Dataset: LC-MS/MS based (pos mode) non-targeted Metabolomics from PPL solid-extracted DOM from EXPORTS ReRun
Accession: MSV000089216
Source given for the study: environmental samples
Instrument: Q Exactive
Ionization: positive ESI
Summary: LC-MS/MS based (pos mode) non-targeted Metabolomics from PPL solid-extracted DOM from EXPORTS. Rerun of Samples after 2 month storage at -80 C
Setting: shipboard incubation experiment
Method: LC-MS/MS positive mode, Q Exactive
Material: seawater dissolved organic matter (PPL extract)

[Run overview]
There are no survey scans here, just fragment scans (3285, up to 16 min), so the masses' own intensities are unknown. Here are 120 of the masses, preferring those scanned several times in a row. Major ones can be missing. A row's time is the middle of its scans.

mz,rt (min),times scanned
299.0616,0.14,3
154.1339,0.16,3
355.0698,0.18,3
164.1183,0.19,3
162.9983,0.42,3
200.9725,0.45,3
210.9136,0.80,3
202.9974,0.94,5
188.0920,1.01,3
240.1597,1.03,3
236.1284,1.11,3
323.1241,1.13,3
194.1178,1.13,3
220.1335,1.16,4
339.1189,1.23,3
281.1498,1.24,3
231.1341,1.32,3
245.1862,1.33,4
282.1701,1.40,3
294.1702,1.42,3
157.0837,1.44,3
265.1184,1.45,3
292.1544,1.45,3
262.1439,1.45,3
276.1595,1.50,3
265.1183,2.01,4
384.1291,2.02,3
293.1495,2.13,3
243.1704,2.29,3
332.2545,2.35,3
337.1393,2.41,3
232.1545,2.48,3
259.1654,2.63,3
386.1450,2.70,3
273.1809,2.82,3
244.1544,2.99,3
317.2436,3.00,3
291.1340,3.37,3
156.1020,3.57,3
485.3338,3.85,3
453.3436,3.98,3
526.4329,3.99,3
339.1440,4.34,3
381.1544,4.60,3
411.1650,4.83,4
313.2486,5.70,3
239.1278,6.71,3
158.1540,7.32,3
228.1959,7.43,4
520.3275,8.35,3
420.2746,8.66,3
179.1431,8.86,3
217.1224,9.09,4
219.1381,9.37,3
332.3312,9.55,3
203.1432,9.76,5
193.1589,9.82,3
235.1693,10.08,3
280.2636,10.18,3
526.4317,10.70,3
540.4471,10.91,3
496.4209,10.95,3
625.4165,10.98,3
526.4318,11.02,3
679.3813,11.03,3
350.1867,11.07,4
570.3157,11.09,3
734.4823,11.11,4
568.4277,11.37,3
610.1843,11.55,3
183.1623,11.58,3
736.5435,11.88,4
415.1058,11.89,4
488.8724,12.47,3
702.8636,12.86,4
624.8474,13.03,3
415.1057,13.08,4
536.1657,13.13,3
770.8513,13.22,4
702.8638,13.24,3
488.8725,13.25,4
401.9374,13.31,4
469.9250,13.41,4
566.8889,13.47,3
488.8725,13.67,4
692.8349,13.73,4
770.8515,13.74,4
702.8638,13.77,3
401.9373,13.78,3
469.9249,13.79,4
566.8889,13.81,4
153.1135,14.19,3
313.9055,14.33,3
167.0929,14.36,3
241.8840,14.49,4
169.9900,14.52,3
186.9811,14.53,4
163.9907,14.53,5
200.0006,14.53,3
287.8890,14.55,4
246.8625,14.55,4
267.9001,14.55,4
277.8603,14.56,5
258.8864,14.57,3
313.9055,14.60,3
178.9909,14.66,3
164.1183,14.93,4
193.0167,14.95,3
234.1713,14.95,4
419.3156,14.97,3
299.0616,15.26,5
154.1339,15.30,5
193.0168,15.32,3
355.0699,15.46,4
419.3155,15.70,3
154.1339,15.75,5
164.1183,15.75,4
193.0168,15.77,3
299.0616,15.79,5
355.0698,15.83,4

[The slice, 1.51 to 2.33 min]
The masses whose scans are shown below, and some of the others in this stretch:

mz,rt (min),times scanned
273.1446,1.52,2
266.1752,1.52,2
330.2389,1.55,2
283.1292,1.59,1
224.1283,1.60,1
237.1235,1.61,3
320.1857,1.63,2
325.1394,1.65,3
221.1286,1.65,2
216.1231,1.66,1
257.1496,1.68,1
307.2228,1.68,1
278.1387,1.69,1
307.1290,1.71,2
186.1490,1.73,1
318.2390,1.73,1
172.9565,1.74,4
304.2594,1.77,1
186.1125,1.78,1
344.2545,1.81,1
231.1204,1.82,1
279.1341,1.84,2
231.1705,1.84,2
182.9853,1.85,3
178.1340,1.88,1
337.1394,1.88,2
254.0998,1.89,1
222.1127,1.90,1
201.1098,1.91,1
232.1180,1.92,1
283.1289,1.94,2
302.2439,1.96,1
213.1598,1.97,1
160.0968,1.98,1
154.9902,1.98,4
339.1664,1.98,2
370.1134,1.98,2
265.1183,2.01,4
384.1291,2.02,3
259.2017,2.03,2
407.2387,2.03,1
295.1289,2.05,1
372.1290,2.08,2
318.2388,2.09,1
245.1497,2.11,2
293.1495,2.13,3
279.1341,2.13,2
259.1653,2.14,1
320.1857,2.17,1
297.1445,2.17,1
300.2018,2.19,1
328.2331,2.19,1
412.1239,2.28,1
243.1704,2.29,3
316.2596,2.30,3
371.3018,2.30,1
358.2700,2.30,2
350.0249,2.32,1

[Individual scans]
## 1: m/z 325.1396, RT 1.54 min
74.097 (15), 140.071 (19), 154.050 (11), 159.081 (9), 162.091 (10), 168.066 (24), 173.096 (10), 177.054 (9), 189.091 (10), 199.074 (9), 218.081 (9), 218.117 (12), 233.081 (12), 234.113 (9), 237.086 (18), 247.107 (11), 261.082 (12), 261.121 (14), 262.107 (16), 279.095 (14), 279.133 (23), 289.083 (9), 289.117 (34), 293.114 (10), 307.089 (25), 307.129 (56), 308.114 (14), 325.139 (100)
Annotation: Best ion formula, uncertain: C15H21N2O6+.

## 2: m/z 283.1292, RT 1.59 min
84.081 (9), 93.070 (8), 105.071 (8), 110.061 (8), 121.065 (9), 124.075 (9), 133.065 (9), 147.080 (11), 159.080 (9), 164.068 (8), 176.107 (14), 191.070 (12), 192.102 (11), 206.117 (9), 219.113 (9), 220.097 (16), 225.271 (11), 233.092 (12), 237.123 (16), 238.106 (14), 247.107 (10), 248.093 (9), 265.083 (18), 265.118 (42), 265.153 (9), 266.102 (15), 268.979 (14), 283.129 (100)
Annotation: Likely formula C13H18N2O5 ([M+H]+, ion C13H19N2O5+). (p = 0.70).
Peaks:
- 283.129 = C13H19N2O5+ (precursor)
- 265.118 = C13H17N2O4+
- 248.093 = C13H14NO4+
- 237.123 = C12H17N2O3+
- 233.092 = C12H13N2O3+
- 220.097 = C12H14NO3+
- 219.113 = C12H15N2O2+
- 206.117 = C12H16NO2+
- 192.102 = C11H14NO2+
- 191.070 = C11H11O3+
- 176.107 = C11H14NO+
- 159.080 = C11H11O+
- 133.065 = C9H9O+
- 124.075 = C7H10NO+
- 121.065 = C8H9O+
- 110.061 = C6H8NO+
- 105.071 = C8H9+
- 93.070 = C7H9+
- 84.081 = C5H10N+

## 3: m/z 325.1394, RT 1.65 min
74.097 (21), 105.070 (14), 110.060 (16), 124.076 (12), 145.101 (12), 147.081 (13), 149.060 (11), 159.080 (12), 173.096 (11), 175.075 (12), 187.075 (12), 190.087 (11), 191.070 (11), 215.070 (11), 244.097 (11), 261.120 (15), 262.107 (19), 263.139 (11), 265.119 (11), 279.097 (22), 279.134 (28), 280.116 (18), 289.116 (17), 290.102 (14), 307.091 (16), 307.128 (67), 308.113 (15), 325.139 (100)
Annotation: Best ion formula, uncertain: C15H21N2O6+. (p = 0.88).
Peaks:
- 325.139 = C15H21N2O6+ (precursor)
- 308.113 = C15H18NO6+
- 290.102 = C15H16NO5+
- 279.134 = C14H19N2O4+
- 265.119 = C13H17N2O4+
- 263.139 = C14H19N2O3+
- 262.107 = C14H16NO4+
- 244.097 = C14H14NO3+
- 191.070 = C11H11O3+
- 190.087 = C11H12NO2+
- 187.075 = C12H11O2+
- 175.075 = C11H11O2+
- 173.096 = C12H13O+
- 159.080 = C11H11O+
- 149.060 = C9H9O2+
- 147.081 = C10H11O+
- 145.101 = C11H13+
- 124.076 = C7H10NO+
- 110.060 = C6H8NO+
- 105.070 = C8H9+
- 74.097 = C4H12N+

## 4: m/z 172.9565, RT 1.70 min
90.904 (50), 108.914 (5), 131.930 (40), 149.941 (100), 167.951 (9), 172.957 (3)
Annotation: Reads as inorganic or metal-containing ion. (p = 0.80)

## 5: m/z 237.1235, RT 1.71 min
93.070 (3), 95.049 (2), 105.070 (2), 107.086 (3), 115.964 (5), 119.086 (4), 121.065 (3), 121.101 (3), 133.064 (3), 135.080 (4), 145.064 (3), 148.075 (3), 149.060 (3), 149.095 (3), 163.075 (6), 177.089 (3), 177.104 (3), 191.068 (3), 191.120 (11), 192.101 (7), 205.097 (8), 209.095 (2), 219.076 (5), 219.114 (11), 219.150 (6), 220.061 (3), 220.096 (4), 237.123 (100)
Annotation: Ion formula C12H17N2O3+; adduct and structure open. This scan alone may not settle the call. (p = 0.97).
Possible structures for C12H16N2O3 [M+H]+ (probability):
- Cyclobarbital, CCC1(C2=CCCCC2)C(=O)NC(=O)NC1=O (0.33)
- something else (0.67)
Peaks:
- 237.123 = C12H17N2O3+ (precursor)
- 220.096 = C12H14NO3+
- 219.114 = C12H15N2O2+
- 205.097 = C11H13N2O2+
- 163.075 = C10H11O2+
- 149.060 = C9H9O2+
- 145.064 = C10H9O+
- 135.080 = C9H11O+
- 133.064 = C9H9O+
- 121.101 = C9H13+
- 121.065 = C8H9O+
- 119.086 = C9H11+
- 107.086 = C8H11+
- 105.070 = C8H9+
- 95.049 = C6H7O+
- 93.070 = C7H9+

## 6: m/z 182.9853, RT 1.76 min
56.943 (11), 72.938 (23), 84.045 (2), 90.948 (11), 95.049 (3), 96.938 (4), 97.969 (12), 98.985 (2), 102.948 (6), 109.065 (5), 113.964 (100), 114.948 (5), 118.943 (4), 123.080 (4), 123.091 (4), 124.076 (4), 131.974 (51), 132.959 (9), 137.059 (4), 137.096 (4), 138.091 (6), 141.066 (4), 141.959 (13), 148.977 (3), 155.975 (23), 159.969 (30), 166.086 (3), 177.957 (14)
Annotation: Reads as inorganic or metal-containing ion. (p = 0.80)

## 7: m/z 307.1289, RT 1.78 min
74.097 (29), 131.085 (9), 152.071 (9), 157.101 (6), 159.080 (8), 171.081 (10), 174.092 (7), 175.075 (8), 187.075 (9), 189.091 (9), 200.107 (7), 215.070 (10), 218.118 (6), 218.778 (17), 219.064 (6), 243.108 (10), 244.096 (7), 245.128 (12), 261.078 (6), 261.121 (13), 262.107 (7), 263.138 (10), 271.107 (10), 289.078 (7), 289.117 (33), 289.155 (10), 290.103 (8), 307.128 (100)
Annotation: Ion formula C15H19N2O5+; adduct and structure open. This scan alone may not settle the call. (p = 0.92).
Peaks:
- 307.128 = C15H19N2O5+ (precursor)
- 290.103 = C15H16NO5+
- 218.118 = C13H16NO2+
- 215.070 = C13H11O3+
- 200.107 = C13H14NO+
- 189.091 = C12H13O2+
- 187.075 = C12H11O2+
- 175.075 = C11H11O2+
- 174.092 = C11H12NO+
- 171.081 = C12H11O+
- 159.080 = C11H11O+
- 157.101 = C12H13+
- 152.071 = C8H10NO2+
- 131.085 = C10H11+
- 74.097 = C4H12N+

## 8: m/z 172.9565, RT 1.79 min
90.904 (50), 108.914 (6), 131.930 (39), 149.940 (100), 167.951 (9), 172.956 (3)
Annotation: Reads as inorganic or metal-containing ion. (p = 0.80)

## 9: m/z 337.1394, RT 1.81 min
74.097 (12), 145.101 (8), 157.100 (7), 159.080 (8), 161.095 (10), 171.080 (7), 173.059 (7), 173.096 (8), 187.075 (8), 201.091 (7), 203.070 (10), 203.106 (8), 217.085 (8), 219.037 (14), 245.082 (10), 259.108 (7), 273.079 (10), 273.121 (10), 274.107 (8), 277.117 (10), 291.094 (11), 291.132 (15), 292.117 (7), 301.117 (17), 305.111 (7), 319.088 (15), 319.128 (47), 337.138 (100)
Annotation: Losses from the precursor: CH3NO to 292.117. Small ions: 145.101 C11H13+, 74.097 C4H12N+. Formula: undetermined. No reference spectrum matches.

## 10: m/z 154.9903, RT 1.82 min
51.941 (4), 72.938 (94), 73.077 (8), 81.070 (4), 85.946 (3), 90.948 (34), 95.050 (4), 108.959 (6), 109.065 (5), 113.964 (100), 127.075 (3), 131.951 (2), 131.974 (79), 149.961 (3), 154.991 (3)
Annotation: Reads as inorganic or metal-containing ion. (p = 0.80)

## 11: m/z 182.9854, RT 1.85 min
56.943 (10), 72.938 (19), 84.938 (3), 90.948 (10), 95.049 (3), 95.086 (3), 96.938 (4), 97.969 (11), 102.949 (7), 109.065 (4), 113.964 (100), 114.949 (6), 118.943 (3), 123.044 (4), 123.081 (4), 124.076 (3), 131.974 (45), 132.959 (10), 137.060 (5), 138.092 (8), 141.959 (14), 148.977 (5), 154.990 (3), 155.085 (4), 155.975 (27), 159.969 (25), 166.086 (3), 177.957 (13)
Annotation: Probably not a sample metabolite as such: iron adduct ion, FeC5H7N2O2+. (p = 0.91)

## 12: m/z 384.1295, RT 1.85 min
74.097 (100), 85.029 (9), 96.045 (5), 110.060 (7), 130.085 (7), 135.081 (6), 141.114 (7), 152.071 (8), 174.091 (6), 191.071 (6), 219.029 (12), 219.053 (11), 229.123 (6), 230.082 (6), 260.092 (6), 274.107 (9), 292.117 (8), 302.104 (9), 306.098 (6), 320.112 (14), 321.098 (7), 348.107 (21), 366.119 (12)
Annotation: Likely formula C17H21NO9 ([M+H]+, ion C17H22NO9+). This scan alone may not settle the call. (p = 0.77).
Possible structures for C17H21NO9 [M+H]+ (probability):
- CC(=O)OC1C(=O)NC2OC(=O)C34CC(=O)OC3C(O)C(O)(C(C)(C)C)C214 (0.12)
- something else (0.88)
Peaks:
- 366.119 = C17H20NO8+
- 321.098 = C16H17O7+
- 306.098 = C15H16NO6+
- 260.092 = C14H14NO4+
- 230.082 = C13H12NO3+
- 229.123 = C15H17O2+
- 219.053 = C11H9NO4+•
- 219.029 = C11H7O5+
- 191.071 = C11H11O3+
- 174.091 = C11H12NO+
- 152.071 = C8H10NO2+
- 135.081 = C9H11O+
- 110.060 = C6H8NO+
- 96.045 = C5H6NO+
- 85.029 = C4H5O2+
- 74.097 = C4H12N+

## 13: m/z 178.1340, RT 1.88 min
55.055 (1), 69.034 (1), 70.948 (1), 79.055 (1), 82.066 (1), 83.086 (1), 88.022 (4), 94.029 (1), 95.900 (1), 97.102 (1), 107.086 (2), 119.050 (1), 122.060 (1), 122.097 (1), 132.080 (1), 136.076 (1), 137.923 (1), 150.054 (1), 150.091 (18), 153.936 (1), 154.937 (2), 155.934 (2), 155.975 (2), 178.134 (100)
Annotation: Small ions: 122.097 C8H12N+, 107.086 C8H11+, 97.102 C7H13+, 79.055 C6H7+. Formula: undetermined. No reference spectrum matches.

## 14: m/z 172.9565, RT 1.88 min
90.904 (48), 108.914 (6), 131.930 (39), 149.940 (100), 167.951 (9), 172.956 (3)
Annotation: Reads as inorganic or metal-containing ion. (p = 0.80)

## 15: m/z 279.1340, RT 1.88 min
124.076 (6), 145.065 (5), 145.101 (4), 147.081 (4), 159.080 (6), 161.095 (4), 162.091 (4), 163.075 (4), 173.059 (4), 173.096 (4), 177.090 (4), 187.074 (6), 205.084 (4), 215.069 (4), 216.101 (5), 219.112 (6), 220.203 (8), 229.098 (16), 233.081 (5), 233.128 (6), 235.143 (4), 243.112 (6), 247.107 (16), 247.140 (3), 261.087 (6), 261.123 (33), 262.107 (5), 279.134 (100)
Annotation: Best ion formula, uncertain: C14H19N2O4+. This scan alone may not settle the call.

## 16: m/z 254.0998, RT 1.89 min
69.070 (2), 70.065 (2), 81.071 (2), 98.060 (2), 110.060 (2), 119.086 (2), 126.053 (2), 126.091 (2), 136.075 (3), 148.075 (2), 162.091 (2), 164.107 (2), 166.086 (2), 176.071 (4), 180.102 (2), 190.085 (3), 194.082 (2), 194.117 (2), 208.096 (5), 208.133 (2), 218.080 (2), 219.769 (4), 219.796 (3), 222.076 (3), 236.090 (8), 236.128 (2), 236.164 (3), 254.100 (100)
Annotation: Ion formula C10H17NNaO5+; adduct and structure open. This ion alone may not settle the call. (p = 0.92).
Peaks:
- 254.100 = C10H17NNaO5+ (precursor)
- 236.090 = C10H15NNaO4+
- 194.082 = C10H12NO3+
- 180.102 = C10H14NO2+
- 176.071 = C10H10NO2+
- 166.086 = C9H12NO2+
- 162.091 = C10H12NO+
- 148.075 = C9H10NO+
- 136.075 = C8H10NO+
- 126.091 = C7H12NO+
- 126.053 = C4H9NNaO2+
- 119.086 = C9H11+
- 110.060 = C6H8NO+
- 98.060 = C5H8NO+
- 81.071 = C6H9+
- 70.065 = C4H8N+
- 69.070 = C5H9+

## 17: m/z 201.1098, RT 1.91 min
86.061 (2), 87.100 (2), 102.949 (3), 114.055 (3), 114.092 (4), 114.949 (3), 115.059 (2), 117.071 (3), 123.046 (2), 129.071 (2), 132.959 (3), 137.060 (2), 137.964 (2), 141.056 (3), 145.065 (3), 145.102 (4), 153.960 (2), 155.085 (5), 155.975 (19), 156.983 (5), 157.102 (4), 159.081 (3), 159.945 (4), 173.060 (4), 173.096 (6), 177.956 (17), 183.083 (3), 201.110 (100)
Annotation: Formula: undetermined. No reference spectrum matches.

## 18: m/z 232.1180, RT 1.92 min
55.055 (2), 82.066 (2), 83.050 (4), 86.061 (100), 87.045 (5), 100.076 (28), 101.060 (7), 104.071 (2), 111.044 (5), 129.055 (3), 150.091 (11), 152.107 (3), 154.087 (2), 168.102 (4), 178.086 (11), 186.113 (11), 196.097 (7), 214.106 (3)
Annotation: Level 3: related to the [M+H]+ ion of 3-hydroxybutyroyl 5-aminovaleric acid, CC(O)CC(=O)NCCCCC(=O)O, with +CO (+27.9949 Da). So [M+H]+ of C10H17NO5. The formula is firmer than the structure.
Peaks:
- 196.097 = C10H14NO3+
- 186.113 = C9H16NO3+
- 168.102 = C9H14NO2+
- 154.087 = C8H12NO2+
- 129.055 = C6H9O3+
- 111.044 = C6H7O2+
- 104.071 = C4H10NO2+
- 101.060 = C5H9O2+
- 100.076 = C5H10NO+
- 87.045 = C4H7O2+
- 86.061 = C4H8NO+
- 83.050 = C5H7O+
- 82.066 = C5H8N+
- 55.055 = C4H7+

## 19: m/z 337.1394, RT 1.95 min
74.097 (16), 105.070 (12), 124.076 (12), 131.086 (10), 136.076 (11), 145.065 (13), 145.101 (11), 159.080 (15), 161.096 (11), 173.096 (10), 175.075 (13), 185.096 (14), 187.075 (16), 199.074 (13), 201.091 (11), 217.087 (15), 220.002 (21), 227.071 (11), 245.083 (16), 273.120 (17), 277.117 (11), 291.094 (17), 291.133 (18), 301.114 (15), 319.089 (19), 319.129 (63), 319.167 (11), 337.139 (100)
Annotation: Best ion formula, uncertain: C16H21N2O6+. (p = 0.54).
Peaks:
- 337.139 = C16H21N2O6+ (precursor)
- 227.071 = C14H11O3+
- 217.087 = C13H13O3+
- 201.091 = C13H13O2+
- 187.075 = C12H11O2+
- 185.096 = C13H13O+
- 175.075 = C11H11O2+
- 173.096 = C12H13O+
- 161.096 = C11H13O+
- 159.080 = C11H11O+
- 145.101 = C11H13+
- 145.065 = C10H9O+
- 136.076 = C8H10NO+
- 131.086 = C10H11+
- 124.076 = C7H10NO+
- 105.070 = C8H9+
- 74.097 = C4H12N+

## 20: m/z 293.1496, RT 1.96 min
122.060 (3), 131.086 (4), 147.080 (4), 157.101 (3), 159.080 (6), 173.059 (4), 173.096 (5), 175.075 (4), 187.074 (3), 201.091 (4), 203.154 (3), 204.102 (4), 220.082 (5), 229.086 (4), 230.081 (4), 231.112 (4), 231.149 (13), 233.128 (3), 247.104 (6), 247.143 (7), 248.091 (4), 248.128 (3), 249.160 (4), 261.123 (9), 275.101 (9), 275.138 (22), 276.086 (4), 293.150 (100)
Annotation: Likely formula C15H20N2O4 ([M+H]+, ion C15H21N2O4+). This scan alone may not settle the call. (p = 0.75).
Peaks:
- 293.150 = C15H21N2O4+ (precursor)
- 249.160 = C14H21N2O2+
- 231.149 = C14H19N2O+
- 230.081 = C13H12NO3+
- 229.086 = C14H13O3+
- 204.102 = C12H14NO2+
- 203.154 = C13H19N2+
- 201.091 = C13H13O2+
- 175.075 = C11H11O2+
- 173.096 = C12H13O+
- 159.080 = C11H11O+
- 157.101 = C12H13+
- 147.080 = C10H11O+
- 131.086 = C10H11+
- 122.060 = C7H8NO+

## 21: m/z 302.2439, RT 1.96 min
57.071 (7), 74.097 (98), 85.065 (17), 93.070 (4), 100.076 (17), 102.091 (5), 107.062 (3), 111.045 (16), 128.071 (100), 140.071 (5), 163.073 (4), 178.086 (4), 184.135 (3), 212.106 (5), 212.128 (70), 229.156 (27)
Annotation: Tentative formulas, best first: C15H32N3O3+, score 0.64. The first would be C15H31N3O3 as [M+H]+. If C15H32N3O3+: assigned ions: 229.156 C11H21N2O3+, 140.071 C7H10NO2+, 128.071 C6H10NO2+, 111.045 C6H7O2+, 102.091 C5H12NO+, 100.076 C5H10NO+, 85.065 C5H9O+, 74.097 C4H12N+, 57.071 C4H9+. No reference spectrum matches.

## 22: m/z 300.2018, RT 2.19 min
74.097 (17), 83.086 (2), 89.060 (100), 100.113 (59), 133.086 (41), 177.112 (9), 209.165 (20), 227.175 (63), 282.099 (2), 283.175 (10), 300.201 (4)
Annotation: Ion formula C12H30NO7+; adduct and structure open. (p = 1.00). Likely class: Organooxygen compounds.
Peaks:
- 300.201 = C12H30NO7+ (precursor)
- 283.175 = C12H27O7+
- 133.086 = C6H13O3+
- 89.060 = C4H9O2+

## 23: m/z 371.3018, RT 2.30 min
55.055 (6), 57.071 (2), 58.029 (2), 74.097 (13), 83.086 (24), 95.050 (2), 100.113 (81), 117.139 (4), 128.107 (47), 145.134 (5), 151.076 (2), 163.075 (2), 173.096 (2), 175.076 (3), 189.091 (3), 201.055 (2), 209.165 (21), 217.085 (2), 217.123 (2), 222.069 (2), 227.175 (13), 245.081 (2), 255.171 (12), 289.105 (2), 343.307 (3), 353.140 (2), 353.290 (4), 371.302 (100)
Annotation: Likely formula C19H38N4O3 ([M+H]+, ion C19H39N4O3+). (p = 0.94).
Possible structures for C19H38N4O3 [M+H]+ (probability):
- NCCCCCCNC(=O)CCCCC(=O)NCCCCCCNC=O (in silico) (0.17)
- something else (0.83)
Peaks:
- 371.302 = C19H39N4O3+ (precursor)
- 255.171 = C13H23N2O3+
- 227.175 = C12H23N2O2+
- 209.165 = C12H21N2O+
- 145.134 = C7H17N2O+
- 128.107 = C7H14NO+
- 117.139 = C6H17N2+
- 100.113 = C6H14N+
- 83.086 = C6H11+
- 74.097 = C4H12N+
- 55.055 = C4H7+

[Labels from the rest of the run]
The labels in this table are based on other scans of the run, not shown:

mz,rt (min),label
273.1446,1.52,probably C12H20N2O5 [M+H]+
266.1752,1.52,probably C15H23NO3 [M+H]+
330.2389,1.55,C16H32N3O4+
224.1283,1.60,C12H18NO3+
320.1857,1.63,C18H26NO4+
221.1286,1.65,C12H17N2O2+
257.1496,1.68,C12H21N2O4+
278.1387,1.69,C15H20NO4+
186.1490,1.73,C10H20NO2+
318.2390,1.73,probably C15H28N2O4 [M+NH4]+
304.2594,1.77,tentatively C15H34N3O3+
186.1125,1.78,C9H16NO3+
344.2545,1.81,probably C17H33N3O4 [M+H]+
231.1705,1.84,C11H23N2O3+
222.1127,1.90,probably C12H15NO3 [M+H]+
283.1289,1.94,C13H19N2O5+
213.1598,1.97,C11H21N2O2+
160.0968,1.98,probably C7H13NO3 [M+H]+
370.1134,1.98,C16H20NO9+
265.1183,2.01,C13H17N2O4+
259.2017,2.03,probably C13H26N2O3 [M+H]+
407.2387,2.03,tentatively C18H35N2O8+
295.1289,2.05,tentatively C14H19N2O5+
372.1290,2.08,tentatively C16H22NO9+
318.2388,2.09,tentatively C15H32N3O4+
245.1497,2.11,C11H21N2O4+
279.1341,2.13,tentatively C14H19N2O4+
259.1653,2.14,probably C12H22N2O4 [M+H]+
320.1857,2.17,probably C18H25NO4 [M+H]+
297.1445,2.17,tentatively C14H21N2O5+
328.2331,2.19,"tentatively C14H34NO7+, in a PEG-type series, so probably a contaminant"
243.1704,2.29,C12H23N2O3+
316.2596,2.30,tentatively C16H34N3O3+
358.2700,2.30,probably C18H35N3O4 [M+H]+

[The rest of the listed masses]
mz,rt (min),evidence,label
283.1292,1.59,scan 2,probably C13H18N2O5 [M+H]+
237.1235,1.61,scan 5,probably C12H17N2O3+
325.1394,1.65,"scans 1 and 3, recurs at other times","tentatively C15H21N2O6+ (perhaps background, or a peak's tail)"
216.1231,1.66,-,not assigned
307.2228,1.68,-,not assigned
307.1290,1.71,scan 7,probably C15H19N2O5+
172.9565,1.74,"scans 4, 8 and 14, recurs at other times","probably an inorganic or metal-containing ion (perhaps background, or a peak's tail)"
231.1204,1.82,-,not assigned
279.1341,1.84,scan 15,tentatively C14H19N2O4+
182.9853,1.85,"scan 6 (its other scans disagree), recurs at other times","probably an inorganic or metal-containing ion (perhaps background, or a peak's tail)"
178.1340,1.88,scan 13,not assigned
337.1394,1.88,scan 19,tentatively C16H21N2O6+
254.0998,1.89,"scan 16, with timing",probably [M+Na]+ of the molecule that gives 232.1180 (C10H17NO5)
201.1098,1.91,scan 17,not assigned
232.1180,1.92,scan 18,probably C10H17NO5 [M+H]+
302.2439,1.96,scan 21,not assigned
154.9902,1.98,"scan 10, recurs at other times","probably an inorganic or metal-containing ion (perhaps background, or a peak's tail)"
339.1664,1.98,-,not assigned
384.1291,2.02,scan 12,probably C17H21NO9 [M+H]+
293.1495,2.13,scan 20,probably C15H20N2O4 [M+H]+
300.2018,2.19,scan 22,C12H30NO7+
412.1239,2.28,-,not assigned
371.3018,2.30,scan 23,probably C19H38N4O3 [M+H]+
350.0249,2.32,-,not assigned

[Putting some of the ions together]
- At 1.92 min, 2 masses probably come from one molecule, C10H17NO5: 232.1180 [M+H]+ and 254.0998 [M+Na]+.